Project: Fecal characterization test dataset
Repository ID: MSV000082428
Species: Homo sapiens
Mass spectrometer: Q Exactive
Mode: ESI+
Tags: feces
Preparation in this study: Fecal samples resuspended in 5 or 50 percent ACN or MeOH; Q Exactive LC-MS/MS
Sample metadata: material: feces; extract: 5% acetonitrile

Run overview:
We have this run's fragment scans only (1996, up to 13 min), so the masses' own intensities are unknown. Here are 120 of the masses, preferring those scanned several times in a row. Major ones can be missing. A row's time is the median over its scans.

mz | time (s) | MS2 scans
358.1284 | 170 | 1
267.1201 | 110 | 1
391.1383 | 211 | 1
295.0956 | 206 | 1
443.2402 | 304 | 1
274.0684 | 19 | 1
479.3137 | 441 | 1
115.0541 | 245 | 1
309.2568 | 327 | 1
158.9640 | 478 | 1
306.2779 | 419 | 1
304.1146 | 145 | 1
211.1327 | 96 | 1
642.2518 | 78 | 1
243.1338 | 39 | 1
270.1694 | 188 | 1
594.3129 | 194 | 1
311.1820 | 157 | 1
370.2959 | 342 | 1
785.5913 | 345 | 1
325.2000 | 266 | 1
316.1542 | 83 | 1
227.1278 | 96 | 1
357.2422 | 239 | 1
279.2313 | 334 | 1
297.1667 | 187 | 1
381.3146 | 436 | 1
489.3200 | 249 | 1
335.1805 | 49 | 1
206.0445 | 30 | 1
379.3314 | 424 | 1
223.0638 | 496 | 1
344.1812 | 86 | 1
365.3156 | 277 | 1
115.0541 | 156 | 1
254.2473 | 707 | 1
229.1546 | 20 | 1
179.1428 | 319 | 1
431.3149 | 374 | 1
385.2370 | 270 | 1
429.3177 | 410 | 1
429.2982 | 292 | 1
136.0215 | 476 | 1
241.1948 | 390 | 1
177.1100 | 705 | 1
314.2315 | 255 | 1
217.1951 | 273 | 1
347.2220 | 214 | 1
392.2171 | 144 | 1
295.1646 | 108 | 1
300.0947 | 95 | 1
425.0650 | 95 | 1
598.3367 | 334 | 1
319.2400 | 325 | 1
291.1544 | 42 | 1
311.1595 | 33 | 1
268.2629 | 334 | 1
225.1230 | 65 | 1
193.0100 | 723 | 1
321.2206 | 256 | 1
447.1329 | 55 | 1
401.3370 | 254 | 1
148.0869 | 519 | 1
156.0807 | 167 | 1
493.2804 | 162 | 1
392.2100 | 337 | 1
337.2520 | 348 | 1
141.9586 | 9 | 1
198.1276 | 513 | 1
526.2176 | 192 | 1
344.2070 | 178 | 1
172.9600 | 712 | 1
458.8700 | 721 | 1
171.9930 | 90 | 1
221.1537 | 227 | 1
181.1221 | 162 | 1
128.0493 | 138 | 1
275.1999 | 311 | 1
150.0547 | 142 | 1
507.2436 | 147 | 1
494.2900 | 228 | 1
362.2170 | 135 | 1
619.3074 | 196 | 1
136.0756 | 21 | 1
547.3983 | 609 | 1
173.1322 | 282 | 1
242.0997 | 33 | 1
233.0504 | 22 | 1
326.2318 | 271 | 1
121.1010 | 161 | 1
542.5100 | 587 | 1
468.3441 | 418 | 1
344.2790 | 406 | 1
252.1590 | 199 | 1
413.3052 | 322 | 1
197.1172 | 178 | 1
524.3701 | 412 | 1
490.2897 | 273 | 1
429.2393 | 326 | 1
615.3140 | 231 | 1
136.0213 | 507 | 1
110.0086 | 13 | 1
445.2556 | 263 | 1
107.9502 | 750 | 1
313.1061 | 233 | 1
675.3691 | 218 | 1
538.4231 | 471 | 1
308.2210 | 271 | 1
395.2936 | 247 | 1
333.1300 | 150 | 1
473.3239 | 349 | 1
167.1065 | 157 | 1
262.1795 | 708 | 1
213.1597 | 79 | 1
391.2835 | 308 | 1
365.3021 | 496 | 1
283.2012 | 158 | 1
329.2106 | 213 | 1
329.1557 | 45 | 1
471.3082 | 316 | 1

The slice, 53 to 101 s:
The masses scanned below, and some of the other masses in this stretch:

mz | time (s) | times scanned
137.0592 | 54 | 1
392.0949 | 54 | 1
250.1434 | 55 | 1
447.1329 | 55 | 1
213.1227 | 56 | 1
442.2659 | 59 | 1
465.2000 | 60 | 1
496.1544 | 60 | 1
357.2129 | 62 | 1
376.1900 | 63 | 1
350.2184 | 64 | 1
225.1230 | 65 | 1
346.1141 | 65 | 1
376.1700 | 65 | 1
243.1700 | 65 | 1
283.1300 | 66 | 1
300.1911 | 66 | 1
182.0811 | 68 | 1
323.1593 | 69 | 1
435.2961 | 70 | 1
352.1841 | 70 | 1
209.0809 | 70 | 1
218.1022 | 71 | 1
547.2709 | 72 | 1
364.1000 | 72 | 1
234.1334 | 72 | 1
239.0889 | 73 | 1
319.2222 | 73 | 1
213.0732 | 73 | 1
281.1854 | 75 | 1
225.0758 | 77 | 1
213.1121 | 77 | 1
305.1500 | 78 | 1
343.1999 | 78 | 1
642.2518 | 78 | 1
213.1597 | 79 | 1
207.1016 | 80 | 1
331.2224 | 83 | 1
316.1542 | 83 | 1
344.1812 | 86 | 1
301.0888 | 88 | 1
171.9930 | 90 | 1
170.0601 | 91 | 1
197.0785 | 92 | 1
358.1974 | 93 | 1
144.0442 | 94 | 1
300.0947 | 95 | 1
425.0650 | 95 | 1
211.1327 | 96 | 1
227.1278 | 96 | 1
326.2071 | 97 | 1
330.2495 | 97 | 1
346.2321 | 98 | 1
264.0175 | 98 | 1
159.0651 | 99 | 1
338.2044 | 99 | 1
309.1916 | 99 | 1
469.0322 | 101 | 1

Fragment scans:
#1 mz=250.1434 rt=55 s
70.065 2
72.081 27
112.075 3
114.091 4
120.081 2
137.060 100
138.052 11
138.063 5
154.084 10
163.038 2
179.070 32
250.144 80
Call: Ion formula C14H20NO3+; adduct and structure open. Confidence 0.99. Class: Phenols.
Assigned peaks:
m/z 250.144 C14H20NO3+ (precursor)
m/z 179.070 C10H11O3+ (C4H9N lost)
m/z 137.060 C8H9O2+ (C6H11NO lost)
m/z 114.091 C6H12NO+ (C8H8O2 lost)
m/z 72.081 C4H10N+ (C10H10O3 lost)

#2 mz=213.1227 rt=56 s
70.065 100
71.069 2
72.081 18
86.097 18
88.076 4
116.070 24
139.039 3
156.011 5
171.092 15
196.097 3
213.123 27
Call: [M+H]+ of C10H16N2O3; a weak lead is Pro-Pro, O=C(O)C1CCCN1C(=O)C1CCCN1 or something close to it. Confidence 0.57. Class: Carboxylic acids and derivatives.
Assigned peaks:
m/z 213.123 C10H17N2O3+ (precursor)
m/z 116.070 C5H10NO2+ (C5H7NO lost)
m/z 86.097 C5H12N+ (C5H5NO3 lost)
m/z 72.081 C4H10N+ (C6H7NO3 lost)
m/z 70.065 C4H8N+ (C6H9NO3 lost)

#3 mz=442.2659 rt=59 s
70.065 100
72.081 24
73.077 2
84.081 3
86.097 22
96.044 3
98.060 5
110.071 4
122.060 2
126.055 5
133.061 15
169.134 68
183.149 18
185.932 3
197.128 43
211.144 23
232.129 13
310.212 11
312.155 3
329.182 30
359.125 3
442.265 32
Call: Appears at about the same time as scan 2, and together they fit one molecule, C10H16N2O3, as [M+H]+ there and [2M+NH4]+ here. So this ion is probably C20H36N5O6+.
Assigned peaks:
m/z 442.265 C20H36N5O6+ (precursor)
m/z 329.182 C14H25N4O5+ (C6H11NO lost)
m/z 310.212 C16H28N3O3+ (C4H8N2O3 lost)
m/z 232.129 C9H18N3O4+
m/z 211.144 C11H19N2O2+
m/z 197.128 C10H17N2O2+
m/z 183.149 C10H19N2O+
m/z 169.134 C9H17N2O+
m/z 133.061 C4H9N2O3+
m/z 126.055 C6H8NO2+
m/z 98.060 C5H8NO+
m/z 86.097 C5H12N+
m/z 72.081 C4H10N+
m/z 70.065 C4H8N+
Chance of each structure for C20H35N5O6 [M+H]+:
CCC(C)C(N)C(=O)N1CCCC1C(=O)NC(C(=O)NC(CC(N)=O)C(=O)O)C(C)C (in silico) 0.06
CC(C)CC(N)C(=O)N1CCCC1C(=O)NC(C(=O)NC(CC(N)=O)C(=O)O)C(C)C (in silico) 0.06
none of these 0.88

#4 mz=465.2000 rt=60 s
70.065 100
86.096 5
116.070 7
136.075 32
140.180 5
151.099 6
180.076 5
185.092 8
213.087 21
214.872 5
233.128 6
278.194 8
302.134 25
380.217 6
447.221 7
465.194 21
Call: C21H29N4O8+; most likely C21H28N4O8 as [M+H]+. No structure assigned. Confidence 0.95. Class: Polypeptides.
Assigned peaks:
m/z 465.194 C21H29N4O8+ (precursor)
m/z 302.134 C12H20N3O6+ (C9H9NO2 lost)
m/z 233.128 C13H17N2O2+
m/z 213.087 C9H13N2O4+
m/z 185.092 C8H13N2O3+
m/z 180.076 C8H10N3O2+
m/z 136.075 C8H10NO+
m/z 116.070 C5H10NO2+
m/z 86.096 C5H12N+
m/z 70.065 C4H8N+
Chance of each structure for C21H28N4O8 [M+H]+:
CC(NC(=O)C(CC(=O)O)NC(=O)C1CCCN1C(=O)C(N)Cc1ccc(O)cc1)C(=O)O (in silico) 0.19
none of these 0.81

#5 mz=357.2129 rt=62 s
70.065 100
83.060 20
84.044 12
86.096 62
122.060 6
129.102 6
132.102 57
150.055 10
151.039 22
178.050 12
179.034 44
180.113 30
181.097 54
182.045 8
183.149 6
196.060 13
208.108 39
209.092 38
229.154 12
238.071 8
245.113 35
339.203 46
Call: C16H29N4O5+; most likely C16H28N4O5 as [M+H]+. No structure assigned. Confidence 0.98.
Assigned peaks:
m/z 339.203 C16H27N4O4+ (H2O lost)
m/z 245.113 C10H17N2O5+ (C6H12N2 lost)
m/z 229.154 C11H21N2O3+ (C5H8N2O2 lost)
m/z 209.092 C10H13N2O3+ (C6H16N2O2 lost)
m/z 208.108 C10H14N3O2+ (C6H15NO3 lost)
m/z 196.060 C9H10NO4+ (C7H19N3O lost)
m/z 183.149 C10H19N2O+ (C6H10N2O4 lost)
m/z 182.045 C8H8NO4+ (C8H21N3O lost)
m/z 181.097 C9H13N2O2+ (C7H16N2O3 lost)
m/z 180.113 C9H14N3O+ (C7H15NO4 lost)
m/z 179.034 C9H7O4+
m/z 178.050 C9H8NO3+
m/z 151.039 C8H7O3+
m/z 150.055 C8H8NO2+
m/z 132.102 C6H14NO2+
m/z 129.102 C6H13N2O+
m/z 122.060 C7H8NO+
m/z 86.096 C5H12N+
m/z 84.044 C4H6NO+
m/z 83.060 C4H7N2+
m/z 70.065 C4H8N+

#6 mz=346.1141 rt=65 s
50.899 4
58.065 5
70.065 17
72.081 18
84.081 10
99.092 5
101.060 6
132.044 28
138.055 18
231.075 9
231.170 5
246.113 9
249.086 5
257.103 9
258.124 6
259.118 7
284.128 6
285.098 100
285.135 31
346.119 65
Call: By mass alone: 138.055 C7H8NO2+, 101.060 C5H9O2+, 84.081 C5H10N+, 72.081 C4H10N+, 70.065 C4H8N+, 58.065 C3H8N+. Often a marker: 70.065 (proline immonium); isomers are possible. Formula: undetermined. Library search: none.

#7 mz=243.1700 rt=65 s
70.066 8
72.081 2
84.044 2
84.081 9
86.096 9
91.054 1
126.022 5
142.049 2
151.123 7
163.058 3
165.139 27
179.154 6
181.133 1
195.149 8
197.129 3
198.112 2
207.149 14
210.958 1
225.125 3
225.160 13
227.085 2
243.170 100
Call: Ion formula C12H23N2O3+; adduct and structure open. Confidence 0.99.
Assigned peaks:
m/z 243.170 C12H23N2O3+ (precursor)
m/z 225.160 C12H21N2O2+ (H2O lost)
m/z 207.149 C12H19N2O+ (2 H2O lost)
m/z 198.112 C10H16NO3+ (C2H7N lost)
m/z 197.129 C10H17N2O2+ (C2H6O lost)
m/z 195.149 C11H19N2O+ (CH4O2 lost)
m/z 181.133 C10H17N2O+ (C2H6O2 lost)
m/z 179.154 C11H19N2+ (CH2O2 + H2O lost)
m/z 165.139 C10H17N2+ (C2H6O3 lost)
m/z 151.123 C9H15N2+ (C3H8O3 lost)
m/z 142.049 C6H8NO3+ (C6H15N lost)
m/z 91.054 C7H7+
m/z 86.096 C5H12N+ (C7H11NO3 lost)
m/z 84.081 C5H10N+ (C7H13NO3 lost)
m/z 84.044 C4H6NO+ (C8H17NO2 lost)
m/z 72.081 C4H10N+ (C8H13NO3 lost)
m/z 70.066 C4H8N+ (C8H15NO3 lost)

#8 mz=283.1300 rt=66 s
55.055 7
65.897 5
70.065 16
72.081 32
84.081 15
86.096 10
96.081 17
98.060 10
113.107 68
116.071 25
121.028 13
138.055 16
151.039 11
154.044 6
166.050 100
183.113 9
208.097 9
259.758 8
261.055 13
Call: By mass alone: 138.055 C7H8NO2+, 116.071 C5H10NO2+, 113.107 C6H13N2+, 98.060 C5H8NO+, 96.081 C6H10N+, 86.096 C5H12N+, 84.081 C5H10N+, 72.081 C4H10N+, 70.065 C4H8N+, 55.055 C4H7+. Often a marker: 70.065 (proline immonium); isomers are possible. Formula: undetermined. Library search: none.

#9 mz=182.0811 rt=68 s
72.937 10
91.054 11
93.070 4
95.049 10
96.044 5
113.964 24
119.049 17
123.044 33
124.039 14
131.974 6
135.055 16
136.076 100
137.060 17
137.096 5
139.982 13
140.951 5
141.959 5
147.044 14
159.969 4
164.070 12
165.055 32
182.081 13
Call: Ion formula C9H12NO3+; adduct and structure open. Confidence 1.00.
Assigned peaks:
m/z 182.081 C9H12NO3+ (precursor)
m/z 165.055 C9H9O3+ (NH3 lost)
m/z 164.070 C9H10NO2+ (H2O lost)
m/z 147.044 C9H7O2+ (H2O + NH3 lost)
m/z 137.060 C8H9O2+ (CH3NO lost)
m/z 136.076 C8H10NO+ (CH2O2 lost)
m/z 124.039 C6H6NO2+ (C3H6O lost)
m/z 123.044 C7H7O2+ (C2H5NO lost)
m/z 119.049 C8H7O+ (CH5NO2 lost)
m/z 96.044 C5H6NO+ (C4H6O2 lost)
m/z 95.049 C6H7O+ (C3H5NO2 lost)
m/z 93.070 C7H9+ (C2H3NO3 lost)
m/z 91.054 C7H7+ (C2H5NO3 lost)

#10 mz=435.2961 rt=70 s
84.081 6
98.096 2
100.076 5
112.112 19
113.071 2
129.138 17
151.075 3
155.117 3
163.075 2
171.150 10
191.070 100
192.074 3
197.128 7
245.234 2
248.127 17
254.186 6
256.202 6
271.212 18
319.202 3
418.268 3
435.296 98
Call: Formula only (level 4): C23H38N4O4, [M+H]+.
Assigned peaks:
m/z 435.296 C23H39N4O4+ (precursor)
m/z 271.212 C13H27N4O2+ (C10H12O2 lost)
m/z 256.202 C13H26N3O2+ (C10H13NO2 lost)
m/z 254.186 C13H24N3O2+ (C10H15NO2 lost)
m/z 248.127 C14H18NO3+ (C9H21N3O lost)
m/z 197.128 C10H17N2O2+
m/z 191.070 C11H11O3+
m/z 171.150 C9H19N2O+
m/z 129.138 C7H17N2+
m/z 112.112 C7H14N+
m/z 100.076 C5H10NO+
m/z 84.081 C5H10N+

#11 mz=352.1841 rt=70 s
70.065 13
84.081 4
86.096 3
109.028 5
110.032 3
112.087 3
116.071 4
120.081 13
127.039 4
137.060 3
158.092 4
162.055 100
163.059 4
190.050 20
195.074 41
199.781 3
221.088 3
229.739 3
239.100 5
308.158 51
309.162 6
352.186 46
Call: C15H27N3NaO5+; most likely C15H27N3O5 as [M+Na]+. No structure assigned. Confidence 0.95.
Assigned peaks:
m/z 352.186 C15H27N3NaO5+ (precursor)
m/z 308.158 C13H23N3NaO4+ (C2H4O lost)
m/z 239.100 C9H16N2NaO4+ (C6H11NO lost)
m/z 195.074 C7H12N2NaO3+ (C8H15NO2 lost)
m/z 190.050 C10H8NO3+
m/z 162.055 C9H8NO2+
m/z 120.081 C8H10N+
m/z 109.028 C6H5O2+
m/z 70.065 C4H8N+

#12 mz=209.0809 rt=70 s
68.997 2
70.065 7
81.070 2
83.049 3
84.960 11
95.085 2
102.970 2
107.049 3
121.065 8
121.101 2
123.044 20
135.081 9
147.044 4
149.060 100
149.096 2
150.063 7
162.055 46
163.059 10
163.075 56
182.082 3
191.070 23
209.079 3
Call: Ion formula C11H13O4+; adduct and structure open. Confidence 0.92.
Assigned peaks:
m/z 209.079 C11H13O4+ (precursor)
m/z 191.070 C11H11O3+ (H2O lost)
m/z 163.075 C10H11O2+ (CH2O2 lost)
m/z 149.060 C9H9O2+ (C2H4O2 lost)
m/z 135.081 C9H11O+ (C2H2O3 lost)
m/z 123.044 C7H7O2+ (C4H6O2 lost)
m/z 121.065 C8H9O+ (C3H4O3 lost)
Chance of each structure for C11H12O4 [M+H]+:
5-(3,4-Dihydroxybenzyl)-4,5-dihydrofuran-2(3H)-one, O=C1CCC(Cc2ccc(O)c(O)c2)O1 0.24
5-(3',5'-dihydroxyphenyl)-gamma-valerolactone, O=C1CCC(Cc2cc(O)cc(O)c2)O1 0.08
none of these 0.68

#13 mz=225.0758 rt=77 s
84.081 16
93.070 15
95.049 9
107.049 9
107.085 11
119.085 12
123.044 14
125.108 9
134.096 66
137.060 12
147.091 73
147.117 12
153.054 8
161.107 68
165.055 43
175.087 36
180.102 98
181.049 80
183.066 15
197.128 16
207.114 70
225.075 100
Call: Precursor loses C2H2O to 183.066, C2H4O2 to 165.055. By mass alone: 147.091 C9H11N2+, 123.044 C7H7O2+, 119.085 C9H11+, 107.085 C8H11+, 95.049 C6H7O+, 93.070 C7H9+. Formula: undetermined. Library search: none.

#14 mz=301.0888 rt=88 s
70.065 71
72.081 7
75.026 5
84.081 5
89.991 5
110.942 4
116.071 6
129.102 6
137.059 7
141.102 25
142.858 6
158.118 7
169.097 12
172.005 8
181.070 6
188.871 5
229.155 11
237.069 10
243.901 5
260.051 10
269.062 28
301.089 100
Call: By mass alone: 169.097 C8H13N2O2+, 84.081 C5H10N+, 72.081 C4H10N+, 70.065 C4H8N+. Often a marker: 70.065 (proline immonium); isomers are possible. Formula: undetermined. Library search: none.

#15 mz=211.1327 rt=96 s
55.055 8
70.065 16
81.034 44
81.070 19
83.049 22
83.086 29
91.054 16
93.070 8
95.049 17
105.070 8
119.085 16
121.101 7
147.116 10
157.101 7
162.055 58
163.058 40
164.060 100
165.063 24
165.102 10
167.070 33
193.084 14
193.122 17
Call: Precursor loses H2O to 193.122, CH2O2 + H2O to 147.116. By mass alone: 121.101 C9H13+, 119.085 C9H11+, 105.070 C8H9+, 95.049 C6H7O+, 93.070 C7H9+, 91.054 C7H7+, 83.086 C6H11+, 83.049 C5H7O+, 81.070 C6H9+, 81.034 C5H5O+, 55.055 C4H7+. Often a marker: 91.054 (benzyl or tropylium); isomers are possible. Formula: undetermined. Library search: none.

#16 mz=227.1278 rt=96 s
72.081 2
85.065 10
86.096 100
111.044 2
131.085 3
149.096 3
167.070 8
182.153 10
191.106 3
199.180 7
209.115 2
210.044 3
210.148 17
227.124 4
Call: By mass alone: 86.096 C5H12N+, 85.065 C5H9O+. Often a marker: 86.096 (leucine or isoleucine immonium); isomers are possible. Formula: undetermined. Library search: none.

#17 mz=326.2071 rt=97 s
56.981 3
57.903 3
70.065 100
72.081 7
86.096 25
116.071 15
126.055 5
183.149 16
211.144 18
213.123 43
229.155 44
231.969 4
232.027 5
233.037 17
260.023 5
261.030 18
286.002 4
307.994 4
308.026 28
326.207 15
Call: [M+H]+ of C16H27N3O4; a weak lead is Ile-Pro-Pro, CCC(C)C(N)C(=O)N1CCCC1C(=O)N1CCCC1C(=O)O or something close to it. Confidence 0.50.
Assigned peaks:
m/z 326.207 C16H28N3O4+ (precursor)
m/z 229.155 C11H21N2O3+ (C5H7NO lost)
m/z 213.123 C10H17N2O3+ (C6H11NO lost)
m/z 211.144 C11H19N2O2+ (C5H9NO2 lost)
m/z 183.149 C10H19N2O+ (C6H9NO3 lost)
m/z 126.055 C6H8NO2+
m/z 116.071 C5H10NO2+
m/z 86.096 C5H12N+
m/z 72.081 C4H10N+
m/z 70.065 C4H8N+
Chance of each structure for C16H27N3O4 [M+H]+:
Ile-Pro-Pro, CCC(C)C(N)C(=O)N1CCCC1C(=O)N1CCCC1C(=O)O 0.27
Leu-Pro-Pro, CC(C)CC(N)C(=O)N1CCCC1C(=O)N1CCCC1C(=O)O 0.21
none of these 0.52

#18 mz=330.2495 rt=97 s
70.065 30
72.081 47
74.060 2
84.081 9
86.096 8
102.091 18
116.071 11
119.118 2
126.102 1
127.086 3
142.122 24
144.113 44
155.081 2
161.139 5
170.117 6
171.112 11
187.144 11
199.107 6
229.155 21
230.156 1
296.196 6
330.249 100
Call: Best ion formula, uncertain: C15H32N5O3+. Confidence 0.75. Class: Carboxylic acids and derivatives.
Assigned peaks:
m/z 330.249 C15H32N5O3+ (precursor)
m/z 229.155 C11H21N2O3+ (C4H11N3 lost)
m/z 199.107 C9H15N2O3+ (C6H17N3 lost)
m/z 187.144 C9H19N2O2+ (C6H13N3O lost)
m/z 171.112 C8H15N2O2+ (C7H17N3O lost)
m/z 170.117 C9H16NO2+ (C6H16N4O lost)
m/z 161.139 C6H17N4O+ (C9H15NO2 lost)
m/z 155.081 C7H11N2O2+ (C8H21N3O lost)
m/z 144.113 C6H14N3O+ (C9H18N2O2 lost)
m/z 142.122 C8H16NO+ (C7H16N4O2 lost)
m/z 127.086 C6H11N2O+
m/z 119.118 C5H15N2O+
m/z 116.071 C5H10NO2+
m/z 102.091 C5H12NO+
m/z 86.096 C5H12N+
m/z 84.081 C5H10N+
m/z 72.081 C4H10N+
m/z 70.065 C4H8N+

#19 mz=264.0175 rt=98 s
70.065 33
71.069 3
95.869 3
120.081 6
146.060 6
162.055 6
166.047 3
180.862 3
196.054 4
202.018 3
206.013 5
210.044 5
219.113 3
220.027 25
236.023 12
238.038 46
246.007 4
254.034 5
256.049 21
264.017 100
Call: Precursor loses CO to 236.023, CO2 to 220.027. By mass alone: 70.065 C4H8N+. Often a marker: 70.065 (proline immonium); isomers are possible. Formula: undetermined. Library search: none.

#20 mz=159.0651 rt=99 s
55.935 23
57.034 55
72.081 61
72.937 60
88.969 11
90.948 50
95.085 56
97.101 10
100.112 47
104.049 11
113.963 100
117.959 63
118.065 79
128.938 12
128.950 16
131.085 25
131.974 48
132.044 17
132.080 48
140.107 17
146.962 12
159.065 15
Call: Best ion formula, uncertain: C7H11O4+. This spectrum alone may not be enough to confirm it. Much of the strong signal is not assigned to this ion.

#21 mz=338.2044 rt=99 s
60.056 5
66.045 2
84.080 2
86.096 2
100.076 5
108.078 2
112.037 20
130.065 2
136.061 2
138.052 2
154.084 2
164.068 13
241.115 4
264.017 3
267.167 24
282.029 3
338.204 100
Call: Best ion formula, uncertain: C15H29N3NaO4+. This scan alone may not settle the call. Confidence 0.70.
Assigned peaks:
m/z 338.204 C15H29N3NaO4+ (precursor)
m/z 267.167 C12H24N2NaO3+ (C3H5NO lost)
m/z 241.115 C9H18N2NaO4+ (C6H11N lost)
m/z 164.068 C7H11NNaO2+ (C8H18N2O2 lost)
m/z 154.084 C6H13NNaO2+ (C9H16N2O2 lost)
m/z 138.052 C5H9NNaO2+
m/z 136.061 C4H10NO4+
m/z 130.065 C9H8N+
m/z 112.037 C3H7NNaO2+
m/z 108.078 C5H11NNa+
m/z 100.076 C5H10NO+
m/z 86.096 C5H12N+
m/z 84.080 C5H10N+
Chance of each structure for C15H29N3O4 [M+Na]+:
CC(C)C(N)C(=O)NC(C(=O)NC(C(=O)O)C(C)C)C(C)C 0.26
none of these 0.74

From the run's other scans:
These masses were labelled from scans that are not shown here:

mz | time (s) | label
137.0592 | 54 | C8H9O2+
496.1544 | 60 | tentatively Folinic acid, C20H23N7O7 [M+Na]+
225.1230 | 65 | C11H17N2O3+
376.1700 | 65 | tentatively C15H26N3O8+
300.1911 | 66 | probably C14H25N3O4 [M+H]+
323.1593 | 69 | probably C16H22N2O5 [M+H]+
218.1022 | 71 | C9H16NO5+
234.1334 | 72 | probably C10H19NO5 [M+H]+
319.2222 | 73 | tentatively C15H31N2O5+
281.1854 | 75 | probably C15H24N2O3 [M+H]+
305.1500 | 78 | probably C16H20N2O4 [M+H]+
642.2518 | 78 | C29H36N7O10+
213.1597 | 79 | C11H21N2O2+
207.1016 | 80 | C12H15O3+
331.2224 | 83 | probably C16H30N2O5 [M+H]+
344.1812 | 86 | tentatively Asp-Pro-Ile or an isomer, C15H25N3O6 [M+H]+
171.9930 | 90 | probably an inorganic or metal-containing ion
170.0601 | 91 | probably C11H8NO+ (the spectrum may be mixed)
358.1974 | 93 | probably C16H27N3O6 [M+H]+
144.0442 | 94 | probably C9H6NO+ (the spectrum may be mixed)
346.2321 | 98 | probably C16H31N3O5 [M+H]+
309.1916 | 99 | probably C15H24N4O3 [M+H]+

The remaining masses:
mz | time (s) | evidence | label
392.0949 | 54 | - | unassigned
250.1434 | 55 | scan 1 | C14H20NO3+
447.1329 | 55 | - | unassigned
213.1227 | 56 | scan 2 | tentatively Pro-Pro or an isomer, C10H16N2O3 [M+H]+
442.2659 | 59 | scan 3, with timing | probably [2M+NH4]+ of the molecule that gives 213.1227 (tentatively Pro-Pro or an isomer)
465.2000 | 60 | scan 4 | probably C21H28N4O8 [M+H]+
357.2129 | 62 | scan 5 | probably C16H28N4O5 [M+H]+
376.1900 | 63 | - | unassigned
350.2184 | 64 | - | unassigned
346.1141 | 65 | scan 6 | unassigned
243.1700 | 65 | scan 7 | C12H23N2O3+
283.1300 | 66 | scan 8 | unassigned
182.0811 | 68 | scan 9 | C9H12NO3+
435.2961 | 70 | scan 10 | probably C23H38N4O4 [M+H]+
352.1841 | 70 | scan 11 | probably C15H27N3O5 [M+Na]+
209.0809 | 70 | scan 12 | C11H13O4+
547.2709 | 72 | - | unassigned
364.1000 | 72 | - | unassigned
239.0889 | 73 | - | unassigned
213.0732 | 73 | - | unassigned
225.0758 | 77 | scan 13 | unassigned
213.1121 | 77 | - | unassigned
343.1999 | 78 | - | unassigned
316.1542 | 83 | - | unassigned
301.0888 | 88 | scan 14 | unassigned
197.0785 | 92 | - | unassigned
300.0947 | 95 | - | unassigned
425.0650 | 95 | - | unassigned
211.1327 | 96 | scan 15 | unassigned
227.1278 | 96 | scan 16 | unassigned
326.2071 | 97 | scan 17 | tentatively Ile-Pro-Pro or an isomer, C16H27N3O4 [M+H]+
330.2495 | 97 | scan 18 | tentatively C15H32N5O3+
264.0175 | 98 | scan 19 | unassigned
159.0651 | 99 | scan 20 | tentatively C7H11O4+ (the spectrum may be mixed)
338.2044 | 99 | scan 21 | tentatively C15H29N3NaO4+
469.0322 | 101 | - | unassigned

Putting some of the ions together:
- At 56 s, 2 masses probably come from one molecule, tentatively Pro-Pro or an isomer (C10H16N2O3): 213.1227 [M+H]+ and 442.2659 [2M+NH4]+.